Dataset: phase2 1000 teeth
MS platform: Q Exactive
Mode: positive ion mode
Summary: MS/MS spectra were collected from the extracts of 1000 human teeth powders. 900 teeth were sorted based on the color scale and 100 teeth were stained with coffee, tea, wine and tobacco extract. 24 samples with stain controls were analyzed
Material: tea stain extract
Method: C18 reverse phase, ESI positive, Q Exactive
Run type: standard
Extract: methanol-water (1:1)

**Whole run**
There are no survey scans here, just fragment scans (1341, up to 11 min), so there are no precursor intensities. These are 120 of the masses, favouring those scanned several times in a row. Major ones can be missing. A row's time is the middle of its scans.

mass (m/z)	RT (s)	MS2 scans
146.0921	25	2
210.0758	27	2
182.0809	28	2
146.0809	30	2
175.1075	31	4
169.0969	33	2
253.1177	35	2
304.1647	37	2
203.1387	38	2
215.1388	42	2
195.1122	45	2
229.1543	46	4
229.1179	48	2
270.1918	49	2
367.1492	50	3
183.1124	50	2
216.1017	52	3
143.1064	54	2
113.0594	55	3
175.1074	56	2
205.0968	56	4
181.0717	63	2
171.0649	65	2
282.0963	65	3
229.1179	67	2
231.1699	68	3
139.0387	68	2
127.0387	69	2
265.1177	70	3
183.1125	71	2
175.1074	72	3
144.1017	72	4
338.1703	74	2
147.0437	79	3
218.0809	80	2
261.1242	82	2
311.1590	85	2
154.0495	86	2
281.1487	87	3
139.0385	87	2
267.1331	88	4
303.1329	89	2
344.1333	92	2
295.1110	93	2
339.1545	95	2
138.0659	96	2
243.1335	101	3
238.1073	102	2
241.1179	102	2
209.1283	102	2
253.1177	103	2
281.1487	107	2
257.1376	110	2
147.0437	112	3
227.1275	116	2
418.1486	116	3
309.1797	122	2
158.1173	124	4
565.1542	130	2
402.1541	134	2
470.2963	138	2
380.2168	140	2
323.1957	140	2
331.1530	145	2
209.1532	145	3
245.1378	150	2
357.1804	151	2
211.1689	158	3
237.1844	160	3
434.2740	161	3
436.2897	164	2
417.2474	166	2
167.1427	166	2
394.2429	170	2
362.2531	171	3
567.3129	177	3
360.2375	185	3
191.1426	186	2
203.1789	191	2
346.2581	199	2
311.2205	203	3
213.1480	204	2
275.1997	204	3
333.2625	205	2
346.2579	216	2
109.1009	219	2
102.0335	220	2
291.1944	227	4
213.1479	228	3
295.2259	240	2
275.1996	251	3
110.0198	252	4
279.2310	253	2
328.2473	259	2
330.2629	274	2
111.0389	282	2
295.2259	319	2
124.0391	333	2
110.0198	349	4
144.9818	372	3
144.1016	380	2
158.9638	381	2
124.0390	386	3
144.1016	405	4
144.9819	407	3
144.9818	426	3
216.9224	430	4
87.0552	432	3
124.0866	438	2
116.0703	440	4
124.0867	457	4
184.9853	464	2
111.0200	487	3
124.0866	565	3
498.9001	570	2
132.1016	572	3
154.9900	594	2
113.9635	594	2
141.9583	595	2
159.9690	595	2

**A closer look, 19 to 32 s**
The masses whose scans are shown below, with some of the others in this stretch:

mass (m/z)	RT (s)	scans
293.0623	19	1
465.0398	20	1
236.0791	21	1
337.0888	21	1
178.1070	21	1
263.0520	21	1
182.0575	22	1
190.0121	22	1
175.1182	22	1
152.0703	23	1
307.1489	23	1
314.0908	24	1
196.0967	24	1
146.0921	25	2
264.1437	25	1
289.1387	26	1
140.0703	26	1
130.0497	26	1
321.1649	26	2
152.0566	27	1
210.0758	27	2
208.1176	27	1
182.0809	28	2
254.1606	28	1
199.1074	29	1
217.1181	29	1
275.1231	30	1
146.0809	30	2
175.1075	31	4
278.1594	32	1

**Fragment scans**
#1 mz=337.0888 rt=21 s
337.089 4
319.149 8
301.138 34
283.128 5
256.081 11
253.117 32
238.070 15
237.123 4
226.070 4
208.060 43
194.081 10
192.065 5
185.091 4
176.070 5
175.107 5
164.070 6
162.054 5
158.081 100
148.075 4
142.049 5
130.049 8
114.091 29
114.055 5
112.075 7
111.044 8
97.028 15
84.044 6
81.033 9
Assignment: By mass alone: 158.081 C7H12NO3+, 130.049 C5H8NO3+, 114.091 C6H12NO+, 114.055 C5H8NO2+, 112.075 C6H10NO+, 111.044 C6H7O2+, 97.028 C5H5O2+, 84.044 C4H6NO+, 81.033 C5H5O+. No confident formula. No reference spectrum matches.

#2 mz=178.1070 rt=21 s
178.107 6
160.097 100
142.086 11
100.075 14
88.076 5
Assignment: Ion C7H16NO4+, likely [M+H]+ of C7H15NO4; structure open. (p = 0.98). Class: Organooxygen compounds.
Assigned peaks:
88.076 C4H10NO+ (C3H6O3 lost)
100.075 C5H10NO+ (C2H6O3 lost)
142.086 C7H12NO2+ (2 H2O lost)
160.097 C7H14NO3+ (H2O lost)
178.107 precursor
Candidates for C7H15NO4 [M+H]+, with the chance of each:
CCNC(C=O)C(O)C(O)CO (in silico) (18%)
not listed (82%)

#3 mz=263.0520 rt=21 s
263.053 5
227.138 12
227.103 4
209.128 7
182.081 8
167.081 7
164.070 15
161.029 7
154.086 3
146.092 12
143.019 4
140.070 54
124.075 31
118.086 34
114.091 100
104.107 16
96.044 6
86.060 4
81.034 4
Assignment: By mass alone: 146.092 C5H12N3O2+, 118.086 C5H12NO2+, 114.091 C6H12NO+, 96.044 C5H6NO+. Formula candidates: C9H15N2O3S2+, score 0.11. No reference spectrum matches.

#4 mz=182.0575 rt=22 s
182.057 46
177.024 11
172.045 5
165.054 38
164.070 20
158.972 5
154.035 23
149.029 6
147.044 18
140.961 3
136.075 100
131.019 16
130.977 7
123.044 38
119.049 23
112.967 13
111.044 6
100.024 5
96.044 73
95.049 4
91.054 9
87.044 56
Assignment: Tentative composition C7H13KNO2+. Another ion of the same compound would help confirm this. (p = 0.73).
Assigned peaks:
87.044 C4H7O2+ (C3H6KN lost)
91.054 C7H7+
96.044 C5H6NO+
111.044 C6H7O2+
182.057 precursor

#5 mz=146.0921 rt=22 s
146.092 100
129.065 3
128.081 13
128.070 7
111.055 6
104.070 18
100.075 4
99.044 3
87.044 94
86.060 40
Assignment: Putatively 4-guanidinobutanoic acid (C5H11N3O2, [M+H]+): N=C(N)NCCCC(=O)O. Belongs to Organic acids and derivatives > Carboxylic acids and derivatives.
Assigned peaks:
86.060 C4H8NO+ (CH4N2O lost)
87.044 C4H7O2+ (*CCCC(=O)O)
104.070 C4H10NO2+ (CH2N2 lost)
111.055 C5H7N2O+ (H2O + NH3 lost)
128.081 C5H10N3O+ (H2O lost)
129.065 C5H9N2O2+ (NH3 lost)
146.092 precursor

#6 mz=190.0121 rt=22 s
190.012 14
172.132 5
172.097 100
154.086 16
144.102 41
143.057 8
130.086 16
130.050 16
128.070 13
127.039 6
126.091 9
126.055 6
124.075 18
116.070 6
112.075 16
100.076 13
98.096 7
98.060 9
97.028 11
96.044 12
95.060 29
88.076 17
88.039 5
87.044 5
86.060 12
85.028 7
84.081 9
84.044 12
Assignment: By mass alone: 127.039 C6H7O3+, 97.028 C5H5O2+. No confident formula. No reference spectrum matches.

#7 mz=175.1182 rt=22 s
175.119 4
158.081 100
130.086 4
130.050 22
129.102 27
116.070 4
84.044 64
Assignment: Tentative composition C6H15N4O2+. This scan alone may not settle the call.

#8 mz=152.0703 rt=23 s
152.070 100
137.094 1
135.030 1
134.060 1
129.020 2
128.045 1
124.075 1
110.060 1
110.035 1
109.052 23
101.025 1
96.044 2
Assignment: Ion formula C8H10NO2+; adduct and structure open. (p = 1.00).
Assigned peaks:
96.044 C5H6NO+ (C3H4O lost)
109.052 C6H7NO+•
110.060 C6H8NO+ (C2H2O lost)
124.075 C7H10NO+ (CO lost)
152.070 precursor
Candidates, with the chance of each:
1-(3-hydroxypyridin-1-ium-1-yl)propan-2-one, CC(=O)C[n+]1cccc(O)c1 as [M]+ (16%)
1-(2-oxopropyl)pyridin-4-one, CC(=O)Cn1ccc(=O)cc1 as [M+H]+ (8%)
Acetaminophen, CC(=O)Nc1ccc(O)cc1 as [M+H]+ (4%)
not listed (72%)

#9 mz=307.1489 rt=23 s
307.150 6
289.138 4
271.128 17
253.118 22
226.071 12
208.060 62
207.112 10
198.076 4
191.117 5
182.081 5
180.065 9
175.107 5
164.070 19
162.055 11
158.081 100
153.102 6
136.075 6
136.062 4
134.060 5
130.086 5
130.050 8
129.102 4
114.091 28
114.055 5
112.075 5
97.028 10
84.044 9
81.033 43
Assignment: Tentative composition C12H23N2O7+. (p = 0.88). Class: Carboxylic acids and derivatives.
Assigned peaks:
81.033 C5H5O+
84.044 C4H6NO+
97.028 C5H5O2+
112.075 C6H10NO+
114.055 C5H8NO2+
114.091 C6H12NO+
130.050 C5H8NO3+
130.086 C6H12NO2+
134.060 C8H8NO+
136.075 C8H10NO+
153.102 C8H13N2O+
158.081 C7H12NO3+
162.055 C9H8NO2+
164.070 C9H10NO2+
175.107 C7H15N2O3+
180.065 C9H10NO3+
182.081 C9H12NO3+
191.117 C11H15N2O+
207.112 C11H15N2O2+
208.060 C10H10NO4+
226.071 C10H12NO5+
253.118 C12H17N2O4+ (3 H2O lost)
271.128 C12H19N2O5+ (2 H2O lost)
307.150 precursor

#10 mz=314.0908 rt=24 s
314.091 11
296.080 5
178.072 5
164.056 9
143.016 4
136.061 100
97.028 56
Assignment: Neutral formula C11H15N5O4S ([M+H]+); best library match 5'-Deoxy-5'-(methylsulfinyl)adenosine, SMILES CS(=O)CC1OC(n2cnc3c(N)ncnc32)C(O)C1O. Class: 5'-deoxyribonucleosides.
Assigned peaks:
97.028 C5H5O2+
136.061 C5H6N5+ protonated adenine
143.016 C6H7O2S+
164.056 C6H6N5O+
178.072 C7H8N5O+
314.091 precursor

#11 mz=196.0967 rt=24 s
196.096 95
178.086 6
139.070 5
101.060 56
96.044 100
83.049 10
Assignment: Ion formula C10H14NO3+; adduct and structure open. (p = 0.99).
Assigned peaks:
83.049 C5H7O+
96.044 C5H6NO+
101.060 C5H9O2+ (C5H5NO lost)
178.086 C10H12NO2+ (H2O lost)
196.096 precursor
Candidates for C10H13NO3 [M+H]+, with the chance of each:
5-(4-oxo-1-pyridinyl)pentanoic acid, O=C(O)CCCCn1ccc(=O)cc1 (14%)
O=C([O-])CCCC[n+]1cccc(O)c1 (in silico) (3%)
not listed (83%)

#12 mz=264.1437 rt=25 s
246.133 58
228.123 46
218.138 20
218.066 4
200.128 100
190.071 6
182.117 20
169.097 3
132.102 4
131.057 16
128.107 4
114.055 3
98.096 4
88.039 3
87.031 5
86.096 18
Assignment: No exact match. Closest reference: a known compound, CC(C)CC(NC(C=O)C(O)C(O)C(O)CO)C(=O)O ([M+H]+ 294.1547), shifted by -30.0106 (-CH2O). Likely C11H21NO6, observed as [M+H]+. The formula is firmer than the structure.
Assigned peaks:
86.096 C5H12N+
88.039 C3H6NO2+
98.096 C6H12N+
114.055 C5H8NO2+
128.107 C7H14NO+
132.102 C6H14NO2+
182.117 C10H16NO2+
190.071 C7H12NO5+ (C4H10O lost)
200.128 C10H18NO3+ (CH2O2 + H2O lost)
218.138 C10H20NO4+ (CH2O2 lost)
228.123 C11H18NO4+ (2 H2O lost)
246.133 C11H20NO5+ (H2O lost)

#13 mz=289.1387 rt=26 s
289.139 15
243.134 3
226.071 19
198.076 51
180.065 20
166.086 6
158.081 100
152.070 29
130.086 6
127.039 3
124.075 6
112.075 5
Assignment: Tentative composition C12H21N2O6+. Another ion of the same compound would help confirm this. (p = 0.77).
Assigned peaks:
112.075 C6H10NO+
124.075 C7H10NO+
130.086 C6H12NO2+
152.070 C8H10NO2+
158.081 C7H12NO3+
166.086 C9H12NO2+
180.065 C9H10NO3+
198.076 C9H12NO4+ (C3H9NO2 lost)
226.071 C10H12NO5+
289.139 precursor

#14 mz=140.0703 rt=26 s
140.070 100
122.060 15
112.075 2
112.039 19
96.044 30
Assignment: Ion C7H10NO2+, likely [M+H]+ of C7H9NO2; structure open. (p = 0.88).
Assigned peaks:
96.044 C5H6NO+ (C2H4O lost)
112.039 C5H6NO2+ (C2H4 lost)
112.075 C6H10NO+ (CO lost)
122.060 C7H8NO+ (H2O lost)
140.070 precursor
Candidates for C7H9NO2 [M+H]+, with the chance of each:
6-(2-hydroxyethyl)pyridin-3-ol, OCCc1ccc(O)cn1 (11%)
1-(2-hydroxyethyl)pyridin-2-one, O=c1ccccn1CCO (9%)
1-(2-hydroxyethyl)pyridin-4-one, O=c1ccn(CCO)cc1 (7%)
2-(2-hydroxyethyl)pyridin-3-ol, OCCc1ncccc1O (3%)
not listed (70%)

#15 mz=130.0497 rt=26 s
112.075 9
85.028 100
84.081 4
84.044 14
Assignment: Ion formula C5H8NO3+; adduct and structure open. Possibly formed in the source. (p = 0.99).
Assigned peaks:
84.044 C4H6NO+ (CH2O2 lost)
85.028 C4H5O2+ (CH3NO lost)

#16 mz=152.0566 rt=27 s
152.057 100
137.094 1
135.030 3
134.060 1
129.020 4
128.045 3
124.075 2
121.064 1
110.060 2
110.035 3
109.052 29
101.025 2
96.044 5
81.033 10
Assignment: Ion formula C5H6N5O+; adduct and structure open.

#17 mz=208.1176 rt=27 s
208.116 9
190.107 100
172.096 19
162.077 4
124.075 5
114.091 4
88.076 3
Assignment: Ion C8H18NO5+, likely [M+H]+ of C8H17NO5; structure open. (p = 0.95). Class: Organooxygen compounds.
Assigned peaks:
114.091 C6H12NO+ (C2H6O4 lost)
124.075 C7H10NO+
172.096 C8H14NO3+ (2 H2O lost)
190.107 C8H16NO4+ (H2O lost)
208.116 precursor

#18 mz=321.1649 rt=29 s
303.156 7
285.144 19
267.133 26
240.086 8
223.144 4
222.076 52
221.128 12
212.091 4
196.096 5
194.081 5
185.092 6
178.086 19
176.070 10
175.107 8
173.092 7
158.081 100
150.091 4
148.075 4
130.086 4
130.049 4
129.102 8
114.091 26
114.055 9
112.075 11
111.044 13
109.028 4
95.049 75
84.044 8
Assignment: Ion C13H25N2O7+, likely [M+H]+ of C13H24N2O7; structure open. (p = 0.86).
Assigned peaks:
84.044 C4H6NO+
95.049 C6H7O+
109.028 C6H5O2+
111.044 C6H7O2+
112.075 C6H10NO+
114.055 C5H8NO2+
114.091 C6H12NO+
129.102 C6H13N2O+
130.086 C6H12NO2+
150.091 C9H12NO+
158.081 C7H12NO3+
173.092 C7H13N2O3+
175.107 C7H15N2O3+
176.070 C10H10NO2+
178.086 C10H12NO2+
185.092 C8H13N2O3+
194.081 C10H12NO3+
196.096 C10H14NO3+
221.128 C12H17N2O2+
222.076 C11H12NO4+
223.144 C12H19N2O2+
240.086 C11H14NO5+
267.133 C13H19N2O4+ (3 H2O lost)
285.144 C13H21N2O5+ (2 H2O lost)
303.156 C13H23N2O6+ (H2O lost)

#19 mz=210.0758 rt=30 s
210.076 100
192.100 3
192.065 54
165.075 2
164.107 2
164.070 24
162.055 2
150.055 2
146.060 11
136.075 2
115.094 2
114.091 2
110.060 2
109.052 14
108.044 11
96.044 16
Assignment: Ion formula C10H12NO4+; adduct and structure open. (p = 1.00).
Assigned peaks:
96.044 C5H6NO+
108.044 C6H6NO+
109.052 C6H7NO+•
136.075 C8H10NO+ (C2H2O3 lost)
146.060 C9H8NO+ (CH2O2 + H2O lost)
164.070 C9H10NO2+ (CH2O2 lost)
192.065 C10H10NO3+ (H2O lost)
210.076 precursor

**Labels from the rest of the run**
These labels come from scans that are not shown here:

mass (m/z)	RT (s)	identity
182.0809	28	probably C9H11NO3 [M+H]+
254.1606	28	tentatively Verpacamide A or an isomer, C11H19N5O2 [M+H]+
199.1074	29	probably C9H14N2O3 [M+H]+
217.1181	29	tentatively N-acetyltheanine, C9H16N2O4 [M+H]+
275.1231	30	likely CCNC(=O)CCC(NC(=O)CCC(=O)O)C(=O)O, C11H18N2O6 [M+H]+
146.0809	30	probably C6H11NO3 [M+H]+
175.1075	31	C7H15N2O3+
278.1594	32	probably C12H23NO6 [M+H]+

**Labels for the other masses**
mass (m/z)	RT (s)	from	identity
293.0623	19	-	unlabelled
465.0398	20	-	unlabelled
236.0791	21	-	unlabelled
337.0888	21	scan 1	unlabelled
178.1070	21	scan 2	probably C7H15NO4 [M+H]+
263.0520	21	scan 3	unlabelled
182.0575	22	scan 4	tentatively C7H13KNO2+
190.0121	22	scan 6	unlabelled
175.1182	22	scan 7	tentatively C6H15N4O2+
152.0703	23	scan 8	C8H10NO2+
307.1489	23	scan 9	tentatively C12H23N2O7+
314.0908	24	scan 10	putatively 5'-Deoxy-5'-(methylsulfinyl)adenosine, C11H15N5O4S [M+H]+
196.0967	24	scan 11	C10H14NO3+
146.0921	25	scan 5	putatively 4-guanidinobutanoic acid, C5H11N3O2 [M+H]+
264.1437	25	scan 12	probably C11H21NO6 [M+H]+
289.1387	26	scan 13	tentatively C12H21N2O6+
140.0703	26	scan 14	probably C7H9NO2 [M+H]+
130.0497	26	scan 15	C5H8NO3+
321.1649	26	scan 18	probably C13H24N2O7 [M+H]+
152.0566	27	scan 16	probably C5H6N5O+
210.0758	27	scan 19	C10H12NO4+
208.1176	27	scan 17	probably C8H17NO5 [M+H]+